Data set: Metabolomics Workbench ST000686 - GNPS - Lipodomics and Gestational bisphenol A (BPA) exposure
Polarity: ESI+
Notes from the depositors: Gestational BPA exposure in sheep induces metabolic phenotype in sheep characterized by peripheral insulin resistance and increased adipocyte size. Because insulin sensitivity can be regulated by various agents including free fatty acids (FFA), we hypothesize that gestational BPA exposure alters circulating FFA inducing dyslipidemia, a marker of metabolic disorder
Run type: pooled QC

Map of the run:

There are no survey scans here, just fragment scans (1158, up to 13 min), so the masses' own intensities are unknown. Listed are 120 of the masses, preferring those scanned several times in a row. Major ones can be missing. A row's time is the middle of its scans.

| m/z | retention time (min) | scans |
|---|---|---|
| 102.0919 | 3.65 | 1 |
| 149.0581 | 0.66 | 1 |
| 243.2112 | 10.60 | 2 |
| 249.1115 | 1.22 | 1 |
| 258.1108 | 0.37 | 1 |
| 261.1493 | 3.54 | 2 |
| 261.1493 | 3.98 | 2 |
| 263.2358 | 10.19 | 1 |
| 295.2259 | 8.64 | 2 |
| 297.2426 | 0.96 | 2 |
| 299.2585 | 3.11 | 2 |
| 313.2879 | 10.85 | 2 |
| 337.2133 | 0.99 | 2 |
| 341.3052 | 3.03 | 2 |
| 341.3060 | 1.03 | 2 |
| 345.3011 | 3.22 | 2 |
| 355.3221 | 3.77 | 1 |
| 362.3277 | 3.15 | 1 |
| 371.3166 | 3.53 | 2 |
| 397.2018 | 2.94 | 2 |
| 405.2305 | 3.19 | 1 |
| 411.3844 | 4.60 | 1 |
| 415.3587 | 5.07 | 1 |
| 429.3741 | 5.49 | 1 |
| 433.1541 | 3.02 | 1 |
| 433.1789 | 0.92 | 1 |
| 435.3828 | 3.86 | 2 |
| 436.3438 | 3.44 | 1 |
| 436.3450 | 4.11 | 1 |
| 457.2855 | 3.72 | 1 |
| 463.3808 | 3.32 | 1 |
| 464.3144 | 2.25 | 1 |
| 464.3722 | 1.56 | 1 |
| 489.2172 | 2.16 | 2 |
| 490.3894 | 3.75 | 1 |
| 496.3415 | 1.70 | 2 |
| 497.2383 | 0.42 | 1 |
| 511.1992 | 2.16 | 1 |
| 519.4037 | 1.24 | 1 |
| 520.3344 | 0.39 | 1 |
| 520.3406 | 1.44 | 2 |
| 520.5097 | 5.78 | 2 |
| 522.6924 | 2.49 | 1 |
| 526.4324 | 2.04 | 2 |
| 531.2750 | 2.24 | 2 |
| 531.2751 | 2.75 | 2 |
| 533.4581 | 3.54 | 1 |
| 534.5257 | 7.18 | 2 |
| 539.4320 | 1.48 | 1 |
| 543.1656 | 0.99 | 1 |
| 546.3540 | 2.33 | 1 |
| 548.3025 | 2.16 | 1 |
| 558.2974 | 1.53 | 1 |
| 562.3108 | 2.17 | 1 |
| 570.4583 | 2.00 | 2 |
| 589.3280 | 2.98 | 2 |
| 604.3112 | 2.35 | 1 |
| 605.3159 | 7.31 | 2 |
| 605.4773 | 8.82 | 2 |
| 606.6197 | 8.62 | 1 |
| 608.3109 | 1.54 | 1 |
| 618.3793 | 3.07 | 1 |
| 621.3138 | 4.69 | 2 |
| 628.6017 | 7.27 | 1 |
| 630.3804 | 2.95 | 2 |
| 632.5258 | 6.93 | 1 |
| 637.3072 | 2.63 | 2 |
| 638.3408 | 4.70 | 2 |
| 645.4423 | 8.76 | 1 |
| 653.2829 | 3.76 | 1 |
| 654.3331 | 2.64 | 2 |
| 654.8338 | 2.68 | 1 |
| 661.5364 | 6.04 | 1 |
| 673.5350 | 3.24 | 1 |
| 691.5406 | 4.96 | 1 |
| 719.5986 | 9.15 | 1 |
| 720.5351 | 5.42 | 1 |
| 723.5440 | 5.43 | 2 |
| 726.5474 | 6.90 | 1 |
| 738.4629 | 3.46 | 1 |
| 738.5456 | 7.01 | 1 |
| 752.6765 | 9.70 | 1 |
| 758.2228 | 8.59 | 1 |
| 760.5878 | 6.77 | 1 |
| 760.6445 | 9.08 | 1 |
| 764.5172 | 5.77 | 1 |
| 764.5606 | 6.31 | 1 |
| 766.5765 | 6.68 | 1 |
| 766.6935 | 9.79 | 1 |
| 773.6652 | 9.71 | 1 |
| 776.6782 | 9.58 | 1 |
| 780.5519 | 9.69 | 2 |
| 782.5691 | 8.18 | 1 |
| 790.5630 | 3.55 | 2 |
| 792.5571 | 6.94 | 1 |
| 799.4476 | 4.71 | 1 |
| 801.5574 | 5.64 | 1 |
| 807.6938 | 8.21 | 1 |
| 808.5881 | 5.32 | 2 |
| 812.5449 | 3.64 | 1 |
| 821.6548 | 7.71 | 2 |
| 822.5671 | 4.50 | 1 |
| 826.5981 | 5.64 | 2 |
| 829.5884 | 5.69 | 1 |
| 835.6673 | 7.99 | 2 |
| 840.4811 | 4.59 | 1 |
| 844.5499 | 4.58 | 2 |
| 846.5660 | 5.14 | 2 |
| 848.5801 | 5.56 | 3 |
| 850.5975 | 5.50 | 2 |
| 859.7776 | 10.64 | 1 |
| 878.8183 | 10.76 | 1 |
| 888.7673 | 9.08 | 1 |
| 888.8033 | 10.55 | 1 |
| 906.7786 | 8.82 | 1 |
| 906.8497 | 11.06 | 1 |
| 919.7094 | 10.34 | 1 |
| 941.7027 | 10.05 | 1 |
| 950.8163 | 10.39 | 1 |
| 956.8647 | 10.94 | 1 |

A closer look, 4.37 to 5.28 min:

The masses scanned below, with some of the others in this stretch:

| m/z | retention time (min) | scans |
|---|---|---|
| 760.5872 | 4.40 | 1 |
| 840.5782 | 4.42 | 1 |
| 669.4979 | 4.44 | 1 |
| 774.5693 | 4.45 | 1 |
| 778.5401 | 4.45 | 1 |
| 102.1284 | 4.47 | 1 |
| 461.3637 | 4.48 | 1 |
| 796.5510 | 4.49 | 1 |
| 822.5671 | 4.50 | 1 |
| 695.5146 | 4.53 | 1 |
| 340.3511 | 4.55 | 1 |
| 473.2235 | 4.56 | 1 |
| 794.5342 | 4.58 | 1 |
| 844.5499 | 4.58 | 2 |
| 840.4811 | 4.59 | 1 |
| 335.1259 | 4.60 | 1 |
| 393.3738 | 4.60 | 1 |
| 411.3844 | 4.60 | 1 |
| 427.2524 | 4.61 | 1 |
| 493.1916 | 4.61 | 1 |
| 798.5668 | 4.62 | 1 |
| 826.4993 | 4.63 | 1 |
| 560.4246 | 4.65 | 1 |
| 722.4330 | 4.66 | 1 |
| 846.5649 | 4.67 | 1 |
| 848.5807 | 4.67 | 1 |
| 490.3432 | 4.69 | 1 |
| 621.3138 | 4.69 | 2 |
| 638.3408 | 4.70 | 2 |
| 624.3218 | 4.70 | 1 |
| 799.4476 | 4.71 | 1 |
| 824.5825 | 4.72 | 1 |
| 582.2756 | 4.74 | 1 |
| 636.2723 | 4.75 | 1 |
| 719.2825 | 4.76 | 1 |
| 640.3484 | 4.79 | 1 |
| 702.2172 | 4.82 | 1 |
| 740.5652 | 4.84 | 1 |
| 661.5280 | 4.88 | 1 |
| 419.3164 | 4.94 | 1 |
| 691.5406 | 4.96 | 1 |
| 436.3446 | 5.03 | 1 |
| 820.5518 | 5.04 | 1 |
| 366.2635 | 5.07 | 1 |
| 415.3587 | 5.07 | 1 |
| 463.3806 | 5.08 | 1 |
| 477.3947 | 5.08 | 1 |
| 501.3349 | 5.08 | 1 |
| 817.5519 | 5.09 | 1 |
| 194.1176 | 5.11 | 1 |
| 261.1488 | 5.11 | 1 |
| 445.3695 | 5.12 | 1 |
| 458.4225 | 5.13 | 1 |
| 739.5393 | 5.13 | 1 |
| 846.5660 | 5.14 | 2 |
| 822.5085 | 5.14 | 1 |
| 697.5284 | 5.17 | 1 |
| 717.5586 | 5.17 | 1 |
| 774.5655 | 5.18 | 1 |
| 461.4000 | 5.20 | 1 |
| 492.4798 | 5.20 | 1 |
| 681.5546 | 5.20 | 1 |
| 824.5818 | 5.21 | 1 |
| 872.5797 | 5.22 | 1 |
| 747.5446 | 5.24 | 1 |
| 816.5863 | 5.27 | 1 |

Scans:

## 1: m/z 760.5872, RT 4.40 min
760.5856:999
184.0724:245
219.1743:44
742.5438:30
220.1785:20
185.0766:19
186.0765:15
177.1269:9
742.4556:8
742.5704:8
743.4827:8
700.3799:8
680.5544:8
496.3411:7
[M+H]+ of PC 34:1, C42H82NO8P (rule-based lipid annotation). Only the total of carbons and double bonds is known.
Fragment ions: 760.5856 C42H83NO8P+ (precursor); 219.1743 C15H23O+; 184.0724 C5H15NO4P+

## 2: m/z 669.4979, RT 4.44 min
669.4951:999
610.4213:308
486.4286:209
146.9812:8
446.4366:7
A weak lead: SM 30:1;O2, C35H71N2O6P, [M+Na]+. Confidence 0.54.
Fragment ions: 669.4951 C35H71N2NaO6P+ (precursor); 610.4213 C32H62NNaO6P+ loss of C3H9N

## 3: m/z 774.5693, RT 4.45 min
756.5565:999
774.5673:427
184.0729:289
Likely the lipid PC 34:2;O (C42H80NO9P, [M+H]+). Confidence 0.75.
Fragment ions: 774.5673 C42H81NO9P+ (precursor); 756.5565 C42H79NO8P+ loss of H2O; 184.0729 C5H15NO4P+

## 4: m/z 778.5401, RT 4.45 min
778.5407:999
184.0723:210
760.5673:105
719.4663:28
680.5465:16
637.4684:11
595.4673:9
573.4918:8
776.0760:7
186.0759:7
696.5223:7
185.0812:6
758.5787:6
C44H77NO8P+; most likely C44H76NO8P as [M+H]+. No structure assigned. Confidence 0.97. Class: Glycerophospholipids.
Fragment ions: 778.5407 C44H77NO8P+ (precursor); 719.4663 C41H68O8P+ loss of C3H9N; 184.0723 C5H15NO4P+

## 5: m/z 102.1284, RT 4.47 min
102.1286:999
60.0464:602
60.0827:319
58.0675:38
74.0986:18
Ion formula probably C6H16N+. May be an in-source fragment.

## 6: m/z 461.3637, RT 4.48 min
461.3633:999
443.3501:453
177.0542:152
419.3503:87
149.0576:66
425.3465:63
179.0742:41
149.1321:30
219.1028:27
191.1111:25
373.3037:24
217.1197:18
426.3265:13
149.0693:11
C29H49O4+; most likely C29H48O4 as [M+H]+. No structure assigned. Confidence 0.82.
Chance of each structure for C29H48O4 [M+H]+: Cc1c(O)c(C)c(C(=O)O)c2c1CCC(C)(CCCC(C)CCCC(C)CCCC(C)C)O2: 0.06; Cc1c(C)c2c(c(C(=O)O)c1O)CCC(C)(CCCC(C)CCCC(C)CCCC(C)C)O2: 0.05; something else: 0.89
Fragment ions: 461.3633 C29H49O4+ (precursor); 443.3501 C29H47O3+ loss of H2O; 419.3503 C27H47O3+ loss of C2H2O; 219.1028 C13H15O3+; 177.0542 C10H9O3+; 149.1321 C11H17+

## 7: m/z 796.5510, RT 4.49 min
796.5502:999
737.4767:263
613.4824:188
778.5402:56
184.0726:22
Comes out with scan 3, and the two masses fit one molecule, C42H80NO9P, as [M+H]+ there and [M+Na]+ here. Without that clue: Ion formula probably C44H79NO9P+. A better scan would help confirm this. Confidence 0.68.
Fragment ions: 796.5502 C44H79NO9P+ (precursor); 778.5402 C44H77NO8P+ loss of H2O; 737.4767 C41H70O9P+ loss of C3H9N; 184.0726 C5H15NO4P+

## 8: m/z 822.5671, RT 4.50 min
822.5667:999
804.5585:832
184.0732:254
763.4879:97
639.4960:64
Likely the lipid PC 38:6;O (C46H80NO9P, [M+H]+). Confidence 0.83.
Fragment ions: 822.5667 C46H81NO9P+ (precursor); 804.5585 C46H79NO8P+ loss of H2O; 763.4879 C43H72O9P+ loss of C3H9N; 184.0732 C5H15NO4P+

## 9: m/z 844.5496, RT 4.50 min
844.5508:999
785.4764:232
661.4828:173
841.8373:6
A weak lead: PC 38:6;O, C46H80NO9P, [M+Na]+. Confidence 0.68.
Fragment ions: 844.5508 C46H80NNaO9P+ (precursor); 785.4764 C43H71NaO9P+ loss of C3H9N

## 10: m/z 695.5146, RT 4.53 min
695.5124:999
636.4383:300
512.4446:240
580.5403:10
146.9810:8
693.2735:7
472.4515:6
C37H73N2NaO6P+; most likely C37H73N2O6P as [M+Na]+. No structure assigned. Confidence 0.99. Class: Sphingolipids.
Fragment ions: 695.5124 C37H73N2NaO6P+ (precursor); 636.4383 C34H64NNaO6P+ loss of C3H9N

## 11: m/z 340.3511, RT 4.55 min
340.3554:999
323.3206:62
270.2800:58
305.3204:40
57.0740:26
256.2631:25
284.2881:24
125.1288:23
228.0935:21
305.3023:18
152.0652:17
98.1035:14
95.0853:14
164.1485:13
Neutral losses: C4H8 to 284.2881. Small ions: 95.0853 C7H11+.

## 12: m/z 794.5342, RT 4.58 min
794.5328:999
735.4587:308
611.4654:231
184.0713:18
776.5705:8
Likely the lipid PC 34:3;O (C42H78NO9P, [M+Na]+). Confidence 0.82.
Fragment ions: 794.5328 C42H78NNaO9P+ (precursor); 735.4587 C39H69NaO9P+ loss of C3H9N

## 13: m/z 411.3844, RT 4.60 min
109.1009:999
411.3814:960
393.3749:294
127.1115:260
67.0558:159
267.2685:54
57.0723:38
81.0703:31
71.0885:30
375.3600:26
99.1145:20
The ion is C26H51O3+. Confidence 1.00. Class: Fatty Acyls.
Fragment ions: 411.3814 C26H51O3+ (precursor); 393.3749 C26H49O2+ loss of H2O; 267.2685 C18H35O+; 127.1115 C8H15O+; 109.1009 C8H13+

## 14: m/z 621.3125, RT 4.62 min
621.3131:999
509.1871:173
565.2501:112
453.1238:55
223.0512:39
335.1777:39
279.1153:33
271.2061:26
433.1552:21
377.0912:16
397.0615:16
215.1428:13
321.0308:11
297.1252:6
C33H51O7P2+; most likely C33H50O7P2 as [M+H]+. No structure assigned. Confidence 0.94. Class: Benzene and substituted derivatives.
Fragment ions: 621.3131 C33H51O7P2+ (precursor); 565.2501 C29H43O7P2+ loss of C4H8; 509.1871 C25H35O7P2+; 453.1238 C21H27O7P2+; 433.1552 C19H31O7P2+; 397.0615 C17H19O7P2+; 377.0912 C15H23O7P2+; 271.2061 C19H27O+; 215.1428 C15H19O+

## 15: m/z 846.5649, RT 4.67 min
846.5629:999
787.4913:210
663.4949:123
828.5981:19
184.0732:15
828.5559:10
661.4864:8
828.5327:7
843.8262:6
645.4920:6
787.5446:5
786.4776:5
Lipid PC 38:5;O (C46H82NO9P, [M+Na]+); chains and positions are not fixed. Confidence 0.92.
Fragment ions: 846.5629 C46H82NNaO9P+ (precursor); 828.5559 C46H80NNaO8P+ loss of H2O; 787.4913 C43H73NaO9P+ loss of C3H9N

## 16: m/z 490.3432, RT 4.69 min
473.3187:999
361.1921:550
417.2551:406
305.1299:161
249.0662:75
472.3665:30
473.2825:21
Ion formula probably C29H49NO3P+. Confidence 0.78. Class: Benzene and substituted derivatives.
Fragment ions: 473.3187 C29H46O3P+ loss of NH3; 417.2551 C25H38O3P+ loss of C4H11N; 361.1921 C21H30O3P+; 305.1299 C17H22O3P+; 249.0662 C13H14O3P+

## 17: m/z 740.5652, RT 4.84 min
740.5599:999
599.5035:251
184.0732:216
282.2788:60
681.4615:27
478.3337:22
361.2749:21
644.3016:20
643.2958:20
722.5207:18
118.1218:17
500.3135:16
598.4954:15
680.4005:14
Tentative formulas, best first: C49H74NO4+ 0.08. Small ions: 118.1218 C6H16NO+.

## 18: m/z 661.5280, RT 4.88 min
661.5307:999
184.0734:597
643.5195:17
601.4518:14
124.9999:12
SM 31:1;O2, C36H73N2O6P, [M+H]+; sphingomyelin by its class-specific fragments. Only the total of carbons and double bonds is known.
Fragment ions: 661.5307 C36H74N2O6P+ (precursor); 184.0734 C5H15NO4P+

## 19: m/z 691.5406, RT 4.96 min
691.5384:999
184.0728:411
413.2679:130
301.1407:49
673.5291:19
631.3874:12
Tentative formulas, best first: C37H76N2O7P+ 0.61. Top candidate: [M+H]+ of C37H75N2O7P. If C37H76N2O7P+: assigned ions: 673.5291 C37H74N2O6P+, 413.2679 C19H42O7P+, 184.0728 C5H15NO4P+.

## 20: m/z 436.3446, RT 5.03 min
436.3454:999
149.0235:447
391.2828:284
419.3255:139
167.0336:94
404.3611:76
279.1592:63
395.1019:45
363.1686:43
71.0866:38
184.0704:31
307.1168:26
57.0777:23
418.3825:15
C26H46NO4+; most likely C26H42O4 as [M+NH4]+. No structure assigned. Confidence 0.90. Class: Benzene and substituted derivatives.
Fragment ions: 436.3454 C26H46NO4+ (precursor); 391.2828 C24H39O4+ loss of C2H7N; 279.1592 C16H23O4+; 167.0336 C8H7O4+; 149.0235 C8H5O3+; 71.0866 C5H11+

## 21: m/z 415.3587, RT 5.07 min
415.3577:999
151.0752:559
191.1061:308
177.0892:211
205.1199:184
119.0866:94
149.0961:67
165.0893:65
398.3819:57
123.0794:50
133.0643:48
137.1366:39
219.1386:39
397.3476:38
The ion is C28H47O2+. Confidence 0.99.
Chance of each structure for C28H46O2 [M+H]+: CC(C)=CCCC(C)CCCC(C)CCCC1(C)CCc2cc(O)c(C)c(C)c2O1: 0.15; CC(C)=CCCC(C)CCCC(C)CCCC1(C)CCc2c(C)c(O)cc(C)c2O1: 0.07; something else: 0.78
Fragment ions: 415.3577 C28H47O2+ (precursor); 397.3476 C28H45O+ loss of H2O; 219.1386 C14H19O2+; 191.1061 C12H15O2+; 151.0752 C9H11O2+; 149.0961 C10H13O+; 133.0643 C9H9O+; 123.0794 C8H11O+; 119.0866 C9H11+

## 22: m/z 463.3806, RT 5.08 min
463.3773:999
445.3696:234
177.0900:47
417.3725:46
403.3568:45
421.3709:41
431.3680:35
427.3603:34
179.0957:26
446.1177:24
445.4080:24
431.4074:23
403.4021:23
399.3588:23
Ion formula probably C29H51O4+. Confidence 0.53.
Chance of each structure for C29H50O4 [M+H]+: Alpha-Tocospiro A, CC(=O)C1(O)C(C)=C(C)C(=O)C12CCC(C)(CCCC(C)CCCC(C)CCCC(C)C)O2: 0.21; CC1=C2CCC(C)(CCCC(C)CCCC(C)CCCC(C)C)OC23OC3(C)C(C)(O)C1=O: 0.07; CC(=O)C12OC(C)(CCCC(C)CCCC(C)CCCC(C)C)CCC1(O)C(=O)C(C)=C2C: 0.06; something else: 0.66
Fragment ions: 463.3773 C29H51O4+ (precursor); 445.3696 C29H49O3+ loss of H2O; 427.3603 C29H47O2+ loss of 2 H2O; 421.3709 C27H49O3+ loss of C2H2O; 417.3725 C28H49O2+ loss of CH2O2; 403.3568 C27H47O2+ loss of C2H4O2; 177.0900 C11H13O2+

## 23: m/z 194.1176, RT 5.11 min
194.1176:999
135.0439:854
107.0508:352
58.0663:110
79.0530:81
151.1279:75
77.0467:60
Tentatively (4-carboxyphenyl)methyl-trimethylazanium, C[N+](C)(C)Cc1ccc(C(=O)O)cc1 or a related isomer (C11H16NO2, [M]+). Confidence 0.52.
Chance of each structure for C11H16NO2 [M]+: (4-carboxyphenyl)methyl-trimethylazanium, C[N+](C)(C)Cc1ccc(C(=O)O)cc1: 0.34; (3-carboxyphenyl)methyl-trimethylazanium, C[N+](C)(C)Cc1cccc(C(=O)O)c1: 0.06; something else: 0.60
Fragment ions: 194.1176 C11H16NO2+ (precursor); 135.0439 C8H7O2+ loss of C3H9N; 58.0663 C3H8N+

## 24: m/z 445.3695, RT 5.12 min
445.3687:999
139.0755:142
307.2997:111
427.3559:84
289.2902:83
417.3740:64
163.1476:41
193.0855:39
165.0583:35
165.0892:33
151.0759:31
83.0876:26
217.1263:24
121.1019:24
The ion is C29H49O3+. Confidence 0.98.
Fragment ions: 445.3687 C29H49O3+ (precursor); 427.3559 C29H47O2+ loss of H2O; 417.3740 C28H49O2+ loss of CO; 307.2997 C21H39O+; 289.2902 C21H37+; 193.0855 C11H13O3+; 163.1476 C12H19+; 151.0759 C9H11O2+; 139.0755 C8H11O2+; 121.1019 C9H13+

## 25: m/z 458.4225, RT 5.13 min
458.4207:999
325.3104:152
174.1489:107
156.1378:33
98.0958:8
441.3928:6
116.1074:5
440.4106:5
C27H56NO4+; most likely C27H55NO4 as [M+H]+. No structure assigned. Confidence 0.94. Class: Fatty Acyls.
Chance of each structure for C27H55NO4 [M+H]+: CCCCCCCCCCCCCCCCCC(=O)OC(C)CN(CC(C)O)CC(C)O (in silico): 0.10; something else: 0.90
Fragment ions: 458.4207 C27H56NO4+ (precursor); 441.3928 C27H53O4+ loss of NH3; 325.3104 C21H41O2+; 174.1489 C9H20NO2+; 156.1378 C9H18NO+; 98.0958 C6H12N+

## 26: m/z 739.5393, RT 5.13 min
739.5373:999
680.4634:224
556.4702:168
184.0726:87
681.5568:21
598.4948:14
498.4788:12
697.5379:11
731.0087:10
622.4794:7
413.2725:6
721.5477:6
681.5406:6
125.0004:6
Likely the lipid SM 34:2;O3 (C39H77N2O7P, [M+Na]+). Confidence 0.85.
Fragment ions: 739.5373 C39H77N2NaO7P+ (precursor); 680.4634 C36H68NNaO7P+ loss of C3H9N

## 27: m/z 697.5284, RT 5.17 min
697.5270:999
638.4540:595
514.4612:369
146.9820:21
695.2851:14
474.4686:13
Lipid SM 32:1;O2 (C37H75N2O6P, [M+Na]+); chains and positions are not fixed. Confidence 0.96.
Fragment ions: 697.5270 C37H75N2NaO6P+ (precursor); 638.4540 C34H66NNaO6P+ loss of C3H9N

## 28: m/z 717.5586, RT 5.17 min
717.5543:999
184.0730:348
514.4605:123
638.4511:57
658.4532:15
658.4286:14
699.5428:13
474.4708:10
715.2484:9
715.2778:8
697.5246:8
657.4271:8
Comes out with scan 26, and the two masses fit one molecule, C39H77N2O7P, as [M+Na]+ there and [M+H]+ here. That would make the ion C39H78N2O7P+.
Fragment ions: 717.5543 C39H78N2O7P+ (precursor); 184.0730 C5H15NO4P+

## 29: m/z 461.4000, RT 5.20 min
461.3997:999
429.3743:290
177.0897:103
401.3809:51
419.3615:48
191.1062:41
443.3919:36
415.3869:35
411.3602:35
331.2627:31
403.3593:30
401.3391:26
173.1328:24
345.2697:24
C30H53O3+; most likely C30H52O3 as [M+H]+. No structure assigned. Confidence 0.82.
Chance of each structure for C30H52O3 [M+H]+: COC12OC(C)(CCCC(C)CCCC(C)CCCC(C)C)CCC1=C(C)C(=O)C(C)=C2C: 0.26; COCc1c(C)c(C)c(O)c2c1OC(C)(CCCC(C)CCCC(C)CCCC(C)C)CC2: 0.12; COC1Cc2c(C)c(O)c(C)c(C)c2OC1(C)CCCC(C)CCCC(C)CCCC(C)C: 0.09; COCc1c(C)c2c(c(C)c1O)CCC(C)(CCCC(C)CCCC(C)CCCC(C)C)O2: 0.07; COC(C)(CCCC(C)CCCC(C)CCCC(C)C)CCC1=C(C)C(=O)C(C)=C(C)C1=O: 0.04; something else: 0.42
Fragment ions: 461.3997 C30H53O3+ (precursor); 443.3919 C30H51O2+ loss of H2O; 429.3743 C29H49O2+ loss of CH4O; 411.3602 C29H47O+; 403.3593 C27H47O2+ loss of C3H6O; 401.3809 C28H49O+ loss of C2H4O2; 401.3391 C27H45O2+ loss of C3H8O; 331.2627 C22H35O2+; 191.1062 C12H15O2+; 173.1328 C13H17+

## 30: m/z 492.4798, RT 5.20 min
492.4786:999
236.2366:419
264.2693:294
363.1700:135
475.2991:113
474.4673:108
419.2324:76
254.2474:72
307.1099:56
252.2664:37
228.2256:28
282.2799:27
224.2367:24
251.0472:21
Cer 32:1;O2, C32H63NO3, [M+H-H2O]+; ceramide by its class-specific fragments.
Fragment ions: 492.4786 C32H62NO2+ (precursor); 474.4673 C32H60NO+ loss of H2O; 282.2799 C18H36NO+; 264.2693 C18H34N+; 254.2474 C16H32NO+; 236.2366 C16H30N+; 224.2367 C15H30N+

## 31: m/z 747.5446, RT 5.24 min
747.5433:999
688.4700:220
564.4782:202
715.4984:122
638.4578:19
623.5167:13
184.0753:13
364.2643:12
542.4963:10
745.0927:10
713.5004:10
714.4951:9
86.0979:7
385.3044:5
C41H77N2NaO6P+; most likely C41H77N2O6P as [M+Na]+. No structure assigned. Confidence 0.96. Class: Sphingolipids.
Fragment ions: 747.5433 C41H77N2NaO6P+ (precursor); 688.4700 C38H68NNaO6P+ loss of C3H9N; 638.4578 C36H65NO6P+; 542.4963 C36H64NO2+; 364.2643 C25H34NO+; 184.0753 C12H10NO+

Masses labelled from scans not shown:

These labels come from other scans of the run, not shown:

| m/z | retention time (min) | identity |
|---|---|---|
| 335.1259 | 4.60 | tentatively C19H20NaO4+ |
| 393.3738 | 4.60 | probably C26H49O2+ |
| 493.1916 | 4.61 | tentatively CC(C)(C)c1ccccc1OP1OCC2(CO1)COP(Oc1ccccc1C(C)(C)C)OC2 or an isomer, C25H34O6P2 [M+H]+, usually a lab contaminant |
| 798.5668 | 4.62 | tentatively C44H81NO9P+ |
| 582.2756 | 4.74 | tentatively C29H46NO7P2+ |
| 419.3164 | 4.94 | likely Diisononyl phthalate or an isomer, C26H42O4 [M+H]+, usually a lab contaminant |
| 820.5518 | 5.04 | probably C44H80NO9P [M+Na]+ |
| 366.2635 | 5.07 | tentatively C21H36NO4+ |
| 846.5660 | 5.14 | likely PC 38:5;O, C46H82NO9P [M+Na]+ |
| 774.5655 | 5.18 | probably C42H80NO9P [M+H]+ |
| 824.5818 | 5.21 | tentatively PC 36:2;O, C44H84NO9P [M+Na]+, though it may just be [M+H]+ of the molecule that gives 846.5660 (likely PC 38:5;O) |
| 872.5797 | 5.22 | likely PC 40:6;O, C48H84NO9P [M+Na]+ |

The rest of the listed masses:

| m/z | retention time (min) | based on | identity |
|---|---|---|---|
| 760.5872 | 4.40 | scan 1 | PC 34:1, C42H82NO8P [M+H]+ |
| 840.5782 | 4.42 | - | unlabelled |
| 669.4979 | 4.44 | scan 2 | tentatively SM 30:1;O2, C35H71N2O6P [M+Na]+ |
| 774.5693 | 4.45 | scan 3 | likely PC 34:2;O, C42H80NO9P [M+H]+ |
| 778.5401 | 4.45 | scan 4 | probably C44H76NO8P [M+H]+ |
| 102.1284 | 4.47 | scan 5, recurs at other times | tentatively C6H16N+ (perhaps background, or a peak's tail) |
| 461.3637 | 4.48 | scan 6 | probably C29H48O4 [M+H]+ |
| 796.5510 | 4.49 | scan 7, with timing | tentatively C44H79NO9P+, though it may just be [M+Na]+ of the molecule that gives 774.5693 (likely PC 34:2;O) |
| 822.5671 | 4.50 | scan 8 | likely PC 38:6;O, C46H80NO9P [M+H]+ |
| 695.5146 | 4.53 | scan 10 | probably C37H73N2O6P [M+Na]+ |
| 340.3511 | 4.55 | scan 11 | unlabelled |
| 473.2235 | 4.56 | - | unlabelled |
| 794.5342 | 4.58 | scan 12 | likely PC 34:3;O, C42H78NO9P [M+Na]+ |
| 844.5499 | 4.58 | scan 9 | tentatively PC 38:6;O, C46H80NO9P [M+Na]+ |
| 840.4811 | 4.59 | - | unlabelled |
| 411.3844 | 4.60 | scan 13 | C26H51O3+ |
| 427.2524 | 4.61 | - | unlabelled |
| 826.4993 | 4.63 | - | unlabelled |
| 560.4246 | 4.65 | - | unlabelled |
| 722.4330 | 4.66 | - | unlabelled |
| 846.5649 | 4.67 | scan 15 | PC 38:5;O, C46H82NO9P [M+Na]+ |
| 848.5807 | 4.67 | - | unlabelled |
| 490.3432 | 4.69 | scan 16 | tentatively C29H49NO3P+ |
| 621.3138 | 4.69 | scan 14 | probably C33H50O7P2 [M+H]+ |
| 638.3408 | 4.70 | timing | probably [M+NH4]+ of the molecule that gives 621.3138 (C33H50O7P2) |
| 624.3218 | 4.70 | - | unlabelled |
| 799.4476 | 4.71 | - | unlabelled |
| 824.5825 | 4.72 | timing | probably [M+H]+ of the molecule that gives 846.5649 (PC 38:5;O) |
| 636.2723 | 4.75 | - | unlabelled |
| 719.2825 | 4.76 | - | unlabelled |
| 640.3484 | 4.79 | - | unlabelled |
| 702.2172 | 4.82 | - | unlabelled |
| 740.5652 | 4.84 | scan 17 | unlabelled |
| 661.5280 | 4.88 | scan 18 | SM 31:1;O2, C36H73N2O6P [M+H]+ |
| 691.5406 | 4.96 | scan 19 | unlabelled |
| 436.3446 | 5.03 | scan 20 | probably C26H42O4 [M+NH4]+ |
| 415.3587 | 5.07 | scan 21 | C28H47O2+ |
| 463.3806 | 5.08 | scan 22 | tentatively C29H51O4+ |
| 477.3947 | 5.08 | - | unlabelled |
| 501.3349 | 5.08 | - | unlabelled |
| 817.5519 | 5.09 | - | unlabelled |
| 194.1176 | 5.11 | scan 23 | tentatively (4-carboxyphenyl)methyl-trimethylazanium or an isomer, C11H16NO2 [M]+, usually a lab contaminant |
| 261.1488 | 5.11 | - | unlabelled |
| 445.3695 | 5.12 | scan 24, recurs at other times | C29H49O3+ (perhaps background, or a peak's tail) |
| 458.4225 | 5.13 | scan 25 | probably C27H55NO4 [M+H]+ |
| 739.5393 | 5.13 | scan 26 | likely SM 34:2;O3, C39H77N2O7P [M+Na]+ |
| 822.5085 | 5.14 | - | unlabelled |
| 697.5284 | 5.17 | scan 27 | SM 32:1;O2, C37H75N2O6P [M+Na]+ |
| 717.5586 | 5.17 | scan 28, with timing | probably [M+H]+ of the molecule that gives 739.5393 (likely SM 34:2;O3) |
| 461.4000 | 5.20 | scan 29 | probably C30H52O3 [M+H]+ |
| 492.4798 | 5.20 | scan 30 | Cer 32:1;O2, C32H63NO3 [M+H-H2O]+ |
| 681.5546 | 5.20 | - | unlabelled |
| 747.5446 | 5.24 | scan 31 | probably C41H77N2O6P [M+Na]+ |
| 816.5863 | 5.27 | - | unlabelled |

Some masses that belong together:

- At 4.67 min, 2 masses probably come from one molecule, PC 38:5;O (C46H82NO9P): 846.5649 [M+Na]+ and 824.5825 [M+H]+.
- At 4.69 min, 2 masses probably come from one molecule, C33H50O7P2: 621.3138 [M+H]+ and 638.3408 [M+NH4]+.
- At 5.13 min, 2 masses probably come from one molecule, likely SM 34:2;O3 (C39H77N2O7P): 739.5393 [M+Na]+ and 717.5586 [M+H]+.